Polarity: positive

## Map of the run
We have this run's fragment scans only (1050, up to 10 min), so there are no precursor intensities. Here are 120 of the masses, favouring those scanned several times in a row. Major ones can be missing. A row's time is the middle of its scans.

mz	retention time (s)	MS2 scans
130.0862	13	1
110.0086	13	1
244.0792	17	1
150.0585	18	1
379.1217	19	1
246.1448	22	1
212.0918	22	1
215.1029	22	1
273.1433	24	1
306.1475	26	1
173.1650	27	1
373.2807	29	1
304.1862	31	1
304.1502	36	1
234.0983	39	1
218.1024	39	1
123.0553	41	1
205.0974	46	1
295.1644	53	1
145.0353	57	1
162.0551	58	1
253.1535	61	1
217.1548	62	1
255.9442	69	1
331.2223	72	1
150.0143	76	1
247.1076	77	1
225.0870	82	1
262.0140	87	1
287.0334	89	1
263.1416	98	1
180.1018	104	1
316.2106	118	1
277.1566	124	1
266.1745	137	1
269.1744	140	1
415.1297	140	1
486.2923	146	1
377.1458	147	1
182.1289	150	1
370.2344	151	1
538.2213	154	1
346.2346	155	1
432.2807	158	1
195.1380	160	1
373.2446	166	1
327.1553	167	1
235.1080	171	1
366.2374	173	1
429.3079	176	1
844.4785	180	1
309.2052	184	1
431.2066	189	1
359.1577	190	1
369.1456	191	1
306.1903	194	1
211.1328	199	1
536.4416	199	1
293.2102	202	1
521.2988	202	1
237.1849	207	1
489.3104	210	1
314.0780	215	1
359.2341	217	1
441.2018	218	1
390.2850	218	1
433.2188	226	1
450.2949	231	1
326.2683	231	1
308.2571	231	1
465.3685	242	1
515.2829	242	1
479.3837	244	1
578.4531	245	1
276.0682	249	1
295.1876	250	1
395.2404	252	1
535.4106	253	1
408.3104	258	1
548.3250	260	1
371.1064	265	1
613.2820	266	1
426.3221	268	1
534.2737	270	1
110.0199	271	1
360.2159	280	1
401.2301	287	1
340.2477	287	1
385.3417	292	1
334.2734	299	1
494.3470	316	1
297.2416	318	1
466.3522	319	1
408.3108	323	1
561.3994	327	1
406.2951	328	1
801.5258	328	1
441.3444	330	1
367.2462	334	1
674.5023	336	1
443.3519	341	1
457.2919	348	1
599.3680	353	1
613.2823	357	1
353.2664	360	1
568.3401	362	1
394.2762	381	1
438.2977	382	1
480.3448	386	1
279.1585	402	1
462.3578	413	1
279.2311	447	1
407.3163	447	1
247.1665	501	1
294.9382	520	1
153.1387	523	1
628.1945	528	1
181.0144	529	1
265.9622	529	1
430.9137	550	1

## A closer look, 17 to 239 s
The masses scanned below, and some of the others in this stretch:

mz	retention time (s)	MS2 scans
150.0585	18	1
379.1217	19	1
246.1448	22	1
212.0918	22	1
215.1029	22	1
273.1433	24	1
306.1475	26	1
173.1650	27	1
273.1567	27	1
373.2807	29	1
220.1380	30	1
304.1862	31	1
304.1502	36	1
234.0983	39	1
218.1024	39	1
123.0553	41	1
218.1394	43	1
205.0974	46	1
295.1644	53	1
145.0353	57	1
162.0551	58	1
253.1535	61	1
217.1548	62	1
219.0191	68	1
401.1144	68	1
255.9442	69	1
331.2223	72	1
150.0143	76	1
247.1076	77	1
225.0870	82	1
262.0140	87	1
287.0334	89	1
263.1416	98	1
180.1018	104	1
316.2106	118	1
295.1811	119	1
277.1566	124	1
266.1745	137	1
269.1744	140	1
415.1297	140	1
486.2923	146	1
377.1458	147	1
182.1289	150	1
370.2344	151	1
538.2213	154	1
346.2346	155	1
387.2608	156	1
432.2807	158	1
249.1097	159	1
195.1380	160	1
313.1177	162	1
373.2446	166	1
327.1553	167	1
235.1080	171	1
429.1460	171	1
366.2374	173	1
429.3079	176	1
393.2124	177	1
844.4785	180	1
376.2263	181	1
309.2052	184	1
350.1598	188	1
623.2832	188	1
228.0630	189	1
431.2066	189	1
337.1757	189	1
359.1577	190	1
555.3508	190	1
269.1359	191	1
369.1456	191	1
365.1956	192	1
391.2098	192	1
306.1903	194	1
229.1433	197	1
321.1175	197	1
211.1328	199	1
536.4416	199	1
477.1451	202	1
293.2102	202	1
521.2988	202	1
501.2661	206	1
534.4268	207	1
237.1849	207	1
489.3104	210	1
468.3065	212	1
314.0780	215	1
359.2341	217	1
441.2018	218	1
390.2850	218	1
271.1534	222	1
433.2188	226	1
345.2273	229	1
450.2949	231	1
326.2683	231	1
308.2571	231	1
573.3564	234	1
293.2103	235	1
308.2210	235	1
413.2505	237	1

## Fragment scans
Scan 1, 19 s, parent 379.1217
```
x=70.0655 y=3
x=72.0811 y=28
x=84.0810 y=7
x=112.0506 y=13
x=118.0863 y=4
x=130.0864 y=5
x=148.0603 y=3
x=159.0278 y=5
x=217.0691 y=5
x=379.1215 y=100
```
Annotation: Neutral losses: C6H10O5 to 217.0691. Small ions: 118.0863 C5H12NO2+, 84.0810 C5H10N+, 72.0811 C4H10N+, 70.0655 C4H8N+. No confident formula. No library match.

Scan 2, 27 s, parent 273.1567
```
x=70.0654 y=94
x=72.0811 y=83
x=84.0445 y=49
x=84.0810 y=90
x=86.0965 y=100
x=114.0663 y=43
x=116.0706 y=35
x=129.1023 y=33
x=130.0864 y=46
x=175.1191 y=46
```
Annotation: Ion formula probably C11H21N4O4+.
Fragment ions: 70.0654: C4H8N+ | 72.0811: C4H10N+ | 84.0445: C4H6NO+ | 84.0810: C5H10N+ | 86.0965: C5H12N+ | 114.0663: C4H8N3O+ | 116.0706: C5H10NO2+ | 129.1023: C6H13N2O+ | 130.0864: C6H12NO2+ | 175.1191: C6H15N4O2+ loss of C5H6O2

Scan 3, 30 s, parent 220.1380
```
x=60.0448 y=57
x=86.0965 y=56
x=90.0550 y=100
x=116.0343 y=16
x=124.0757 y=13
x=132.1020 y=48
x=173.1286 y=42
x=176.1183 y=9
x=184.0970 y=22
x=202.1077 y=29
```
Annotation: [M+H]+ of C9H18N2O4; a weak lead is Serylleucine, CC(C)CC(NC(=O)C(N)CO)C(=O)O or something close to it. Class: Carboxylic acids and derivatives. The selected precursor is its M+1 isotope peak.

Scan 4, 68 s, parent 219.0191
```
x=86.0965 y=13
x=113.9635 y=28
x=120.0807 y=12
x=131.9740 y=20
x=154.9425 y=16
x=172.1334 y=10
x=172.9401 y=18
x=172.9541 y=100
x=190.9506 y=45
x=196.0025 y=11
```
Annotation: Likely iron adduct ion: FeC6H13NO4+. A better scan would help confirm this.

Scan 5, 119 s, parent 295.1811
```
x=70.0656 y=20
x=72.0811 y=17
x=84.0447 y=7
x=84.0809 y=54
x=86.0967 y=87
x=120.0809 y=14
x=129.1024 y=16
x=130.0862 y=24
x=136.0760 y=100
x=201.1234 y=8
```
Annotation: Small ions: 136.0760 C8H10NO+, 120.0809 C8H10N+, 86.0967 C5H12N+, 84.0809 C5H10N+, 84.0447 C4H6NO+, 72.0811 C4H10N+, 70.0656 C4H8N+. Candidate ion formulas, none certain: C19H23N2O+, score 0.23. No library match.

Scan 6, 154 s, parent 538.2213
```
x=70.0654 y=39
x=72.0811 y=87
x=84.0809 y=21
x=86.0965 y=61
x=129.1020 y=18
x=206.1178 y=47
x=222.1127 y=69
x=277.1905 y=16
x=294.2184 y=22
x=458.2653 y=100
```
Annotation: C25H36N3O8S+; most likely C25H35N3O8S as [M+H]+. No structure assigned.
Fragment ions: 70.0654: C4H8N+ | 72.0811: C4H10N+ | 84.0809: C5H10N+ | 86.0965: C5H12N+ | 129.1020: C6H13N2O+ | 206.1178: C12H16NO2+ | 222.1127: C12H16NO3+ | 277.1905: C16H25N2O2+ | 294.2184: C16H28N3O2+ | 458.2653: C25H36N3O5+ loss of SO3

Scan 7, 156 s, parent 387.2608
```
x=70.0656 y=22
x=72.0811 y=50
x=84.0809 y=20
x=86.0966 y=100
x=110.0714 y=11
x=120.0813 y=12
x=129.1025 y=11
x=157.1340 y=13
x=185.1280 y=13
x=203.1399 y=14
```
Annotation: C18H35N4O5+; most likely C18H34N4O5 as [M+H]+. No structure assigned. Class: Polypeptides.
Possible structures for C18H34N4O5 [M+H]+ (probability): 0.08 CCC(C)C(NC(=O)C(NC(=O)C(NC(=O)CN)C(C)C)C(C)C)C(=O)O (in silico) | 0.03 CC(C)CC(NC(=O)C(NC(=O)C(NC(=O)CN)C(C)C)C(C)C)C(=O)O (in silico) | 0.89 not listed
Fragment ions: 70.0656: C4H8N+ | 72.0811: C4H10N+ | 84.0809: C5H10N+ | 86.0966: C5H12N+ | 110.0714: C5H8N3+ | 120.0813: C8H10N+ | 129.1025: C6H13N2O+ | 157.1340: C8H17N2O+ | 185.1280: C9H17N2O2+ | 203.1399: C9H19N2O3+

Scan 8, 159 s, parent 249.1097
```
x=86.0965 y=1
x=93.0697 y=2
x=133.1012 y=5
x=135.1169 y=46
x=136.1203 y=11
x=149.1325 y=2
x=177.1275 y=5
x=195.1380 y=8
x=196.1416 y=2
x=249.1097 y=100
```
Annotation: The ion is C12H18NaO4+. Another ion of the same compound would help confirm this.
Fragment ions: 93.0697: C7H9+ | 133.1012: C10H13+ | 135.1169: C10H15+ | 249.1097: C12H18NaO4+ (precursor)

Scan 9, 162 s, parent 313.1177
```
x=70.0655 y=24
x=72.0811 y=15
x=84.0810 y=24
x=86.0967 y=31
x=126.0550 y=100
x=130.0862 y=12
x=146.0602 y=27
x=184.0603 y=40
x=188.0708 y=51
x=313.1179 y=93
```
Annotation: C17H17N2O4+; most likely C17H16N2O4 as [M+H]+. No structure assigned.
Possible structures for C17H16N2O4 [M+H]+ (probability): 0.50 Calipyridone C, Cc1cc(O)cc(=O)n1C(Cc1c[nH]c2ccccc12)C(=O)O | 0.03 2-(2,6-dihydroxyanilino)-3-(1H-indol-3-yl)propanoic acid, O=C(O)C(Cc1c[nH]c2ccccc12)Nc1c(O)cccc1O | 0.47 not listed
Fragment ions: 70.0655: C4H8N+ | 72.0811: C4H10N+ | 84.0810: C5H10N+ | 126.0550: C6H8NO2+ | 146.0602: C9H8NO+ | 184.0603: C8H10NO4+ | 188.0708: C11H10NO2+ | 313.1179: C17H17N2O4+ (precursor)

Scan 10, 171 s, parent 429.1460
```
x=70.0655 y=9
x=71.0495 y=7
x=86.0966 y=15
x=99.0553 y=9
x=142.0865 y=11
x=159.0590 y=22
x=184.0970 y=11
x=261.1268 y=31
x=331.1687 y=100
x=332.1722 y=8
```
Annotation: C15H30N2O8PS+; most likely C15H29N2O8PS as [M+H]+. No structure assigned. Class: Carboxylic acids and derivatives.
Possible structures for C15H29N2O8PS [M+H]+ (probability): 0.48 butanoyl-4'-phosphopantetheine, CCCC(=O)SCCNC(=O)CCNC(=O)C(O)C(C)(C)COP(=O)(O)O | 0.52 not listed
Fragment ions: 70.0655: C4H8N+ | 71.0495: C4H7O+ | 86.0966: C5H12N+ | 99.0553: C4H7N2O+ | 142.0865: C7H12NO2+ | 159.0590: C6H11N2OS+ | 184.0970: C9H14NO3+ | 261.1268: C11H21N2O3S+ | 331.1687: C15H27N2O4S+ loss of H3PO4

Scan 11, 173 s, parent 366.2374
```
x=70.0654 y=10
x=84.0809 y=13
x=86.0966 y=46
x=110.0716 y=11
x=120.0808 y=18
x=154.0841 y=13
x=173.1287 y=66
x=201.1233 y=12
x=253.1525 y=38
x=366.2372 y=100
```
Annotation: C17H33N3NaO4+; most likely C17H33N3O4 as [M+Na]+. No structure assigned.
Fragment ions: 70.0654: C4H8N+ | 84.0809: C5H10N+ | 86.0966: C5H12N+ | 110.0716: C5H8N3+ | 120.0808: C8H10N+ | 154.0841: C6H13NNaO2+ | 173.1287: C8H17N2O2+ | 201.1233: C9H17N2O3+ | 253.1525: C11H22N2NaO3+ | 366.2372: C17H33N3NaO4+ (precursor)

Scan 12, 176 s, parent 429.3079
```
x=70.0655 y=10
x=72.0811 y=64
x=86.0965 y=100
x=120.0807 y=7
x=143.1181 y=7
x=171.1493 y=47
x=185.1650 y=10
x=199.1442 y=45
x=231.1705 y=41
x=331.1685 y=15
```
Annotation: C21H41N4O5+; most likely C21H40N4O5 as [M+H]+. No structure assigned.
Possible structures for C21H40N4O5 [M+H]+ (probability): 0.09 CC(C)CC(NC(=O)C(NC(=O)C(N)C(C)C)C(C)C)C(=O)NC(C(=O)O)C(C)C (in silico) | 0.03 CCC(C)C(NC(=O)C(NC(=O)C(N)C(C)C)C(C)C)C(=O)NC(C(=O)O)C(C)C (in silico) | 0.88 not listed
Fragment ions: 70.0655: C4H8N+ | 72.0811: C4H10N+ | 86.0965: C5H12N+ | 120.0807: C8H10N+ | 143.1181: C7H15N2O+ | 171.1493: C9H19N2O+ | 185.1650: C10H21N2O+ | 199.1442: C10H19N2O2+ | 231.1705: C11H23N2O3+

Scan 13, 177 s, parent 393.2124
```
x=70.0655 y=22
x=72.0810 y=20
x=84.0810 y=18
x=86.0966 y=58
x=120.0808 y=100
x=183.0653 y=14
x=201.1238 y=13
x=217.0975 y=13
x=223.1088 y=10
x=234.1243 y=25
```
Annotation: C19H29N4O5+; most likely C19H28N4O5 as [M+H]+. No structure assigned. Class: Polypeptides.
Fragment ions: 70.0655: C4H8N+ | 72.0810: C4H10N+ | 84.0810: C5H10N+ | 86.0966: C5H12N+ | 120.0808: C8H10N+ | 183.0653: C9H11O4+ | 201.1238: C9H17N2O3+ | 217.0975: C12H13N2O2+ | 223.1088: C11H15N2O3+ | 234.1243: C12H16N3O2+

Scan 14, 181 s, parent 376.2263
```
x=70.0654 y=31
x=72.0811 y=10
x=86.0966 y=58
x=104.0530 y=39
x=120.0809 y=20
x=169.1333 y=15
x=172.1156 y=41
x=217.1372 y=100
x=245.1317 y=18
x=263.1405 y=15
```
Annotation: [M+H]+ of C17H33N3O4S; a weak lead is Leu-Ile-Met, CCC(C)C(NC(=O)C(N)CC(C)C)C(=O)NC(CCSC)C(=O)O or something close to it. A better scan would help confirm this.
Fragment ions: 70.0654: C4H8N+ | 72.0811: C4H10N+ | 86.0966: C5H12N+ | 104.0530: C4H10NS+ | 120.0809: C8H10N+ | 169.1333: C9H17N2O+ | 172.1156: C9H18NS+ | 217.1372: C10H21N2OS+ | 245.1317: C11H21N2O2S+

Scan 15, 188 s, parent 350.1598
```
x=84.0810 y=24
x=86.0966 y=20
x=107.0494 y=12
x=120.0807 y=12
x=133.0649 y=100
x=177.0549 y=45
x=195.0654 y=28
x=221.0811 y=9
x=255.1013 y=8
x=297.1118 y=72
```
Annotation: The ion is C18H24NO6+.
Fragment ions: 107.0494: C7H7O+ | 133.0649: C9H9O+ | 177.0549: C10H9O3+ | 195.0654: C10H11O4+ | 221.0811: C12H13O4+ | 255.1013: C16H15O3+ | 297.1118: C18H17O4+ loss of 2 H2O + NH3

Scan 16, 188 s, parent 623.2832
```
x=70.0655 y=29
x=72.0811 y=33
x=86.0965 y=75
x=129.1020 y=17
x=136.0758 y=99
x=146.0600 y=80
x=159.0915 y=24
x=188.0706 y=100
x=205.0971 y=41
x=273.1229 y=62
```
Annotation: Ion formula probably C31H39N6O8+.
Fragment ions: 70.0655: C4H8N+ | 72.0811: C4H10N+ | 86.0965: C5H12N+ | 129.1020: C6H13N2O+ | 136.0758: C8H10NO+ | 146.0600: C9H8NO+ | 159.0915: C10H11N2+ | 188.0706: C11H10NO2+ | 205.0971: C11H13N2O2+ | 273.1229: C15H17N2O3+

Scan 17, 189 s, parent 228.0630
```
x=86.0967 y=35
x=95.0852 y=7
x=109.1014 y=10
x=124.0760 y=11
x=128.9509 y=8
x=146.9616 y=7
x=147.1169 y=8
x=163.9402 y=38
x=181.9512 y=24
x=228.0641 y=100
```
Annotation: Reads as inorganic or metal-containing ion. A better scan would help confirm this.

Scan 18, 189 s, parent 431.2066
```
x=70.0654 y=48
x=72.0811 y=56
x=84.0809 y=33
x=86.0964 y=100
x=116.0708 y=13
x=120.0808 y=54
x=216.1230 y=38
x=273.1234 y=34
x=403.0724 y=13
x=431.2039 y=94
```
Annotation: Small ions: 120.0808 C8H10N+, 116.0708 C5H10NO2+, 86.0964 C5H12N+, 84.0809 C5H10N+, 72.0811 C4H10N+, 70.0654 C4H8N+. No confident formula. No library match.

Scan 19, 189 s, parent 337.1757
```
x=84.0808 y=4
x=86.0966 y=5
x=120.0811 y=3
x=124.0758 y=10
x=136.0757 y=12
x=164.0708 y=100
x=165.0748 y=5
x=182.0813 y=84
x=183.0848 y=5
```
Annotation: C17H25N2O5+; most likely C17H24N2O5 as [M+H]+. No structure assigned. Another ion of the same compound would help confirm this.
Fragment ions: 86.0966: C5H12N+ | 124.0758: C7H10NO+ | 136.0757: C8H10NO+ | 164.0708: C9H10NO2+ | 182.0813: C9H12NO3+

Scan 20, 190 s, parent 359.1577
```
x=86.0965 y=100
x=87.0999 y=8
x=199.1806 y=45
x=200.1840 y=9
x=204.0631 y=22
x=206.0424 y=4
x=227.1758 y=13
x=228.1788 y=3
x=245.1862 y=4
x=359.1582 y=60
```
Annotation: Appears at about the same time as scan 19, and the two masses fit one molecule, C17H24N2O5, as [M+H]+ there and [M+Na]+ here. So this ion is probably C17H24N2NaO5+.
Fragment ions: 86.0965: C5H12N+ | 204.0631: C9H11NNaO3+ | 206.0424: C8H9NNaO4+ | 359.1582: C17H24N2NaO5+ (precursor)

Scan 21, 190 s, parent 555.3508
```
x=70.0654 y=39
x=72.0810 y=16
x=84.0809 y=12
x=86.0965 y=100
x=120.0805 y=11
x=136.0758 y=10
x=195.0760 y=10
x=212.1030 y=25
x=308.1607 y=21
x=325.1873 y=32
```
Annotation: C26H47N6O7+; most likely C26H46N6O7 as [M+H]+. No structure assigned.
Fragment ions: 70.0654: C4H8N+ | 72.0810: C4H10N+ | 84.0809: C5H10N+ | 86.0965: C5H12N+ | 120.0805: C8H10N+ | 136.0758: C8H10NO+ | 195.0760: C9H11N2O3+ | 212.1030: C9H14N3O3+ | 308.1607: C15H22N3O4+ | 325.1873: C15H25N4O4+

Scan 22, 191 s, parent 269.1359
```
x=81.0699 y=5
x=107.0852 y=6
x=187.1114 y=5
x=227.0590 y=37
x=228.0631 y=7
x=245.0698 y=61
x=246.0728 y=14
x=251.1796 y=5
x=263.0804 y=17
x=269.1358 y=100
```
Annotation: Ion formula probably C12H22NaO5+. Another ion of the same compound would help confirm this. Much of the strong signal is not assigned to this ion.

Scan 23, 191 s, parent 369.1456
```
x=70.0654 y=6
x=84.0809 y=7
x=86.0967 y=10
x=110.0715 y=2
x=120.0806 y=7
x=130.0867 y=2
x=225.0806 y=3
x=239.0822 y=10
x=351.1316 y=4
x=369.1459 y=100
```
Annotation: Ion formula probably C21H17N6O+. A better scan would help confirm this.

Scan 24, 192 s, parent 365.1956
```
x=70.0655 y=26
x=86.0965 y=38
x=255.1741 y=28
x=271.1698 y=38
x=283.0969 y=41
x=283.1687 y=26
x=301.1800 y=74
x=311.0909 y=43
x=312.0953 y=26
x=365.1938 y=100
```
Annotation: Neutral losses: CH2O2 + H2O to 301.1800. Small ions: 86.0965 C5H12N+, 70.0655 C4H8N+. No confident formula. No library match.

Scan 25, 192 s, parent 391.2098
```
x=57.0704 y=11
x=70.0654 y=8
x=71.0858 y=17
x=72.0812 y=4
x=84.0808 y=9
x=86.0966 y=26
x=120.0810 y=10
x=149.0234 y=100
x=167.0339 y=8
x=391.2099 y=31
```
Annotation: Small ions: 120.0810 C8H10N+, 86.0966 C5H12N+, 84.0808 C5H10N+, 71.0858 C5H11+, 70.0654 C4H8N+, 57.0704 C4H9+. No confident formula. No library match.

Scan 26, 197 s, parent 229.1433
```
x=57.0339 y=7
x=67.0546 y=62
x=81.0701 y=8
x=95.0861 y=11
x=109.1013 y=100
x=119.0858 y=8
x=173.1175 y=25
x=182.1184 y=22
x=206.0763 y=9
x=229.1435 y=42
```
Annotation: C12H21O4+; most likely C12H20O4 as [M+H]+. No structure assigned.
Fragment ions: 57.0339: C3H5O+ | 67.0546: C5H7+ | 81.0701: C6H9+ | 95.0861: C7H11+ | 109.1013: C8H13+ | 119.0858: C9H11+ | 173.1175: C9H17O3+ loss of C3H4O | 229.1435: C12H21O4+ (precursor)

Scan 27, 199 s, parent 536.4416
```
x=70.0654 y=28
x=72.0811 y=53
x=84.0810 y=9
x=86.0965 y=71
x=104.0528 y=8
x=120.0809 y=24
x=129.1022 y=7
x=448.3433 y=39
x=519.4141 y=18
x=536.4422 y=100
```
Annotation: The ion is C31H58N3O4+.
Fragment ions: 70.0654: C4H8N+ | 72.0811: C4H10N+ | 84.0810: C5H10N+ | 86.0965: C5H12N+ | 120.0809: C8H10N+ | 129.1022: C6H13N2O+ | 448.3433: C27H46NO4+ loss of C4H12N2 | 519.4141: C31H55N2O4+ loss of NH3 | 536.4422: C31H58N3O4+ (precursor)

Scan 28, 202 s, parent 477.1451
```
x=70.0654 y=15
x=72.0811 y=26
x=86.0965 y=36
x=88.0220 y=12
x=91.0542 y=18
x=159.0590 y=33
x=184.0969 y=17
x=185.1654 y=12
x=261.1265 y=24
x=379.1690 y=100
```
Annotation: C19H30N2O8PS+; most likely C19H29N2O8PS as [M+H]+. No structure assigned. Class: Carboxylic acids and derivatives.
Possible structures for C19H29N2O8PS [M+H]+ (probability): 0.22 CC(C)(COP(=O)(O)O)C(O)C(=O)NCCC(=O)NCCSC(=O)Cc1ccccc1 (in silico) | 0.78 not listed
Fragment ions: 70.0654: C4H8N+ | 72.0811: C4H10N+ | 86.0965: C5H12N+ | 88.0220: C3H6NS+ | 91.0542: C7H7+ | 159.0590: C6H11N2OS+ | 184.0969: C9H14NO3+ | 185.1654: C10H21N2O+ | 379.1690: C19H27N2O4S+ loss of H3PO4

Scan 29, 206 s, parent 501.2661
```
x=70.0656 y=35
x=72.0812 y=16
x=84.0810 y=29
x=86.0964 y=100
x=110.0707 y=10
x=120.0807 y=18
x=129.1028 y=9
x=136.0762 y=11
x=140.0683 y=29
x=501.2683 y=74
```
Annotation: Ion formula probably C24H38N4NaO6+. Another ion of the same compound would help confirm this.
Fragment ions: 70.0656: C4H8N+ | 72.0812: C4H10N+ | 84.0810: C5H10N+ | 86.0964: C5H12N+ | 110.0707: C5H8N3+ | 120.0807: C8H10N+ | 129.1028: C6H13N2O+ | 136.0762: C8H10NO+ | 140.0683: C5H11NNaO2+ | 501.2683: C24H38N4NaO6+ (precursor)

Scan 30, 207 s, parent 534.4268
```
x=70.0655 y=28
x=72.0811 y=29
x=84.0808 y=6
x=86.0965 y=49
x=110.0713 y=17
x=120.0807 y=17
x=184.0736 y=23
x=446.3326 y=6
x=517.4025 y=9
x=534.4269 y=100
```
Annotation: Formula only (level 4): ion C31H56N3O4+; adduct uncertain.
Fragment ions: 70.0655: C4H8N+ | 72.0811: C4H10N+ | 84.0808: C5H10N+ | 86.0965: C5H12N+ | 110.0713: C5H8N3+ | 120.0807: C8H10N+ | 517.4025: C31H53N2O4+ loss of NH3 | 534.4269: C31H56N3O4+ (precursor)

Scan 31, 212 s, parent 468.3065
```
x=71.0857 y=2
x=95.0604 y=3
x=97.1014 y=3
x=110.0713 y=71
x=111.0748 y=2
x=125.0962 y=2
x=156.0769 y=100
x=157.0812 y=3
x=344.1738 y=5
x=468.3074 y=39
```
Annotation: C24H42N3O6+; most likely C24H41N3O6 as [M+H]+. No structure assigned. Class: Carboxylic acids and derivatives.
Fragment ions: 110.0713: C5H8N3+ | 156.0769: C6H10N3O2+ | 468.3074: C24H42N3O6+ (precursor)

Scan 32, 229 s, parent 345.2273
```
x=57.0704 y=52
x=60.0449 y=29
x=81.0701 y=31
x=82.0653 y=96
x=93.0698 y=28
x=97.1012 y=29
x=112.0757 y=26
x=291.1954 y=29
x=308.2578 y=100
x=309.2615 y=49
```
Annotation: C18H33O6+; most likely C18H32O6 as [M+H]+. No structure assigned. A better scan would help confirm this.
Possible structures for C18H32O6 [M+H]+ (probability): 0.05 delta14-10-PhytoF, CCC(O)C=CC1OC(C(O)CCCCCCCC(=O)O)CC1O | 0.04 FA 18:2+4O, CCC(O)C1CC(O)C(C=CC(O)CCCCCCCC(=O)O)O1 | 0.03 delta14-9-PhytoF, CCC(O)C=CC(O)C1CC(O)C(CCCCCCCC(=O)O)O1 | 0.88 not listed
Fragment ions: 57.0704: C4H9+ | 81.0701: C6H9+ | 93.0698: C7H9+ | 97.1012: C7H13+ | 291.1954: C18H27O3+ loss of 3 H2O

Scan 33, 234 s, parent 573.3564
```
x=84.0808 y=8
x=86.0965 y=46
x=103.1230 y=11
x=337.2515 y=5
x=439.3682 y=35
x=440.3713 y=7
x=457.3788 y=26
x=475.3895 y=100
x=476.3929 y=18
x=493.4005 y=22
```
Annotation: C29H53N2O7S+; most likely C29H52N2O7S as [M+H]+. No structure assigned. Class: Steroids and steroid derivatives.
Possible structures for C29H52N2O7S [M+H]+ (probability): 0.17 CC(CCC(=O)NCCCCCN)C1CCC2C3C(O)CC4CC(OS(=O)(=O)O)CCC4(C)C3CC(O)C12C (in silico) | 0.03 CC(CCC(=O)NCCCCCN)C1CCC2C3C(O)CC4CC(O)CCC4(C)C3CC(OS(=O)(=O)O)C12C (in silico) | 0.80 not listed
Fragment ions: 84.0808: C5H10N+ | 86.0965: C5H12N+ | 103.1230: C5H15N2+ | 337.2515: C16H37N2O3S+ | 475.3895: C29H51N2O3+ loss of H2O4S | 493.4005: C29H53N2O4+ loss of SO3

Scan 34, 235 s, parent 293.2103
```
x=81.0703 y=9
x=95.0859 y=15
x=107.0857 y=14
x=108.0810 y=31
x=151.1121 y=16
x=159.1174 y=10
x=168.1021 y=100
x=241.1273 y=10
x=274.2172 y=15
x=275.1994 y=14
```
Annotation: Ion formula probably C18H29O3+. A better scan would help confirm this.

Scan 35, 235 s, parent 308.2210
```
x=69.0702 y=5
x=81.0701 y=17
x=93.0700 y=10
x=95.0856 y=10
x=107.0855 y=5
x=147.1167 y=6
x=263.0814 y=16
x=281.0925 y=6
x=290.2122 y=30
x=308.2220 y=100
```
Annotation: The ion is C18H30NO3+.
Fragment ions: 69.0702: C5H9+ | 81.0701: C6H9+ | 93.0700: C7H9+ | 95.0856: C7H11+ | 107.0855: C8H11+ | 147.1167: C11H15+ | 290.2122: C18H28NO2+ loss of H2O | 308.2220: C18H30NO3+ (precursor)

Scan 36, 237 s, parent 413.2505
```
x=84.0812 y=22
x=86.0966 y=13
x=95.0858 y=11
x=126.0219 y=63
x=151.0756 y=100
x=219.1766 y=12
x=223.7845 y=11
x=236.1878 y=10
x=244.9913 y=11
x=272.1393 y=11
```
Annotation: Small ions: 95.0858 C7H11+, 86.0966 C5H12N+, 84.0812 C5H10N+. No confident formula. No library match.

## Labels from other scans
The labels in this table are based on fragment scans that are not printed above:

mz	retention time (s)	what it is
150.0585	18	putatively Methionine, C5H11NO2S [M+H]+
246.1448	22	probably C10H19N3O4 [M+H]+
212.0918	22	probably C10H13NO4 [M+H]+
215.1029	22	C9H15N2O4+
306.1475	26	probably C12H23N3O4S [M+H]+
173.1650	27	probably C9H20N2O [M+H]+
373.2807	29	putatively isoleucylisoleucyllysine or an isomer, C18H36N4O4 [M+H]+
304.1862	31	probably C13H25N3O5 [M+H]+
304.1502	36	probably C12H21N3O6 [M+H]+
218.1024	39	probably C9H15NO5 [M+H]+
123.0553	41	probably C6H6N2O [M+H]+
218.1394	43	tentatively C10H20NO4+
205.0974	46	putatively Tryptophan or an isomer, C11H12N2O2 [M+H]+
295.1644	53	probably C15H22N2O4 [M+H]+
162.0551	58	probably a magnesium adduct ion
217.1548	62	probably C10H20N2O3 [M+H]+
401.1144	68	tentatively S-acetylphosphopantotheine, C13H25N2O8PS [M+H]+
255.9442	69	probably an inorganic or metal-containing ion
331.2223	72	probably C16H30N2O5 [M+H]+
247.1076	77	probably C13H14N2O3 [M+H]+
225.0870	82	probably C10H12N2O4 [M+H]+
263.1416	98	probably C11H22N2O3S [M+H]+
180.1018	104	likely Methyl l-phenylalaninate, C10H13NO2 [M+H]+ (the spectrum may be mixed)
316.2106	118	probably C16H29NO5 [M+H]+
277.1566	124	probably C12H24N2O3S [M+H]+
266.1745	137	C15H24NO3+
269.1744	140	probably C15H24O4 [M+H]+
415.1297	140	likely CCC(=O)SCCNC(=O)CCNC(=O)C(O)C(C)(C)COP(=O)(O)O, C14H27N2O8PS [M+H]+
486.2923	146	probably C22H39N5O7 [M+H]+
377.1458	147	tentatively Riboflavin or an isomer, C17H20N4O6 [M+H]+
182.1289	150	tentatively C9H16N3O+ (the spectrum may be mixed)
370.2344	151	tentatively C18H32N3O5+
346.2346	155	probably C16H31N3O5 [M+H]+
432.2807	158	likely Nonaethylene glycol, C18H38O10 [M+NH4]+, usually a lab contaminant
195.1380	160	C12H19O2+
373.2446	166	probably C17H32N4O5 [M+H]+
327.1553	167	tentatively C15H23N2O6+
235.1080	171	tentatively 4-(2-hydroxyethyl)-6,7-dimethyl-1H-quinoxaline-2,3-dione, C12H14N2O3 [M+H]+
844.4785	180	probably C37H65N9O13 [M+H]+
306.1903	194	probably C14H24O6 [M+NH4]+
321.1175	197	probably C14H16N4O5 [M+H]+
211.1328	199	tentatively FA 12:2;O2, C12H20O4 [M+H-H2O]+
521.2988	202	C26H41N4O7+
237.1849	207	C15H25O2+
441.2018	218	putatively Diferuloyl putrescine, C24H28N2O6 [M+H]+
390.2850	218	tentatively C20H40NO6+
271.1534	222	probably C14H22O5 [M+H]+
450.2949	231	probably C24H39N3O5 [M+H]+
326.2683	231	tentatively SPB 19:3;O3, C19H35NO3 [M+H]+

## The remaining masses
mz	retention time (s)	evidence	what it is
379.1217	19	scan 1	unlabelled
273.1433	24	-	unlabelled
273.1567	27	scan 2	tentatively C11H21N4O4+
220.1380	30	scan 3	perhaps an isotope peak of C9H19N2O4+
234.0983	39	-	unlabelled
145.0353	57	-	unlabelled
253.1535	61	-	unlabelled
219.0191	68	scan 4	probably an iron adduct ion
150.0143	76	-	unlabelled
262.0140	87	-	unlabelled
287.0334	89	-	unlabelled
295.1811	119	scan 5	unlabelled
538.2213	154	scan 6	probably C25H35N3O8S [M+H]+
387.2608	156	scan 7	probably C18H34N4O5 [M+H]+
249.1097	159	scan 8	probably C12H18NaO4+
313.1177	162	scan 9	probably C17H16N2O4 [M+H]+
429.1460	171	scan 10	probably C15H29N2O8PS [M+H]+
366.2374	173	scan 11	probably C17H33N3O4 [M+Na]+
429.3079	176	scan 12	probably C21H40N4O5 [M+H]+
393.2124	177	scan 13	probably C19H28N4O5 [M+H]+
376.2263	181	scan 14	tentatively Leu-Ile-Met or an isomer, C17H33N3O4S [M+H]+
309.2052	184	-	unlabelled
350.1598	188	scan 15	C18H24NO6+
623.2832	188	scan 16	tentatively C31H39N6O8+
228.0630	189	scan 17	probably an inorganic or metal-containing ion
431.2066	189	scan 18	unlabelled
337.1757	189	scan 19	probably C17H24N2O5 [M+H]+
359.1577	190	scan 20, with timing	probably [M+Na]+ of the molecule that gives 337.1757 (C17H24N2O5)
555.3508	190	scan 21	probably C26H46N6O7 [M+H]+
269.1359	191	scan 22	tentatively C12H22NaO5+ (the spectrum may be mixed)
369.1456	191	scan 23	tentatively C21H17N6O+
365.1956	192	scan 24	unlabelled
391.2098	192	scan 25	unlabelled
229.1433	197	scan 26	probably C12H20O4 [M+H]+
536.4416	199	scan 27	C31H58N3O4+
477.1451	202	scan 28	probably C19H29N2O8PS [M+H]+
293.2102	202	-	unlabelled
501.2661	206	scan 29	tentatively C24H38N4NaO6+
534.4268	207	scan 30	C31H56N3O4+
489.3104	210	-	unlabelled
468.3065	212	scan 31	probably C24H41N3O6 [M+H]+
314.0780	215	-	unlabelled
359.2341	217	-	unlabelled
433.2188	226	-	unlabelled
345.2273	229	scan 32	probably C18H32O6 [M+H]+
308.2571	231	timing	probably [M+H-H2O]+ of the molecule that gives 326.2683 (tentatively SPB 19:3;O3)
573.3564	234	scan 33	probably C29H52N2O7S [M+H]+
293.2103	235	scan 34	tentatively C18H29O3+
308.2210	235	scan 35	C18H30NO3+
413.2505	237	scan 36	unlabelled

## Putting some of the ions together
- At 189 s, 2 masses probably come from one molecule, C17H24N2O5: 337.1757 [M+H]+ and 359.1577 [M+Na]+.
- At 231 s, 2 masses probably come from one molecule, tentatively SPB 19:3;O3 (C19H35NO3): 326.2683 [M+H]+ and 308.2571 [M+H-H2O]+.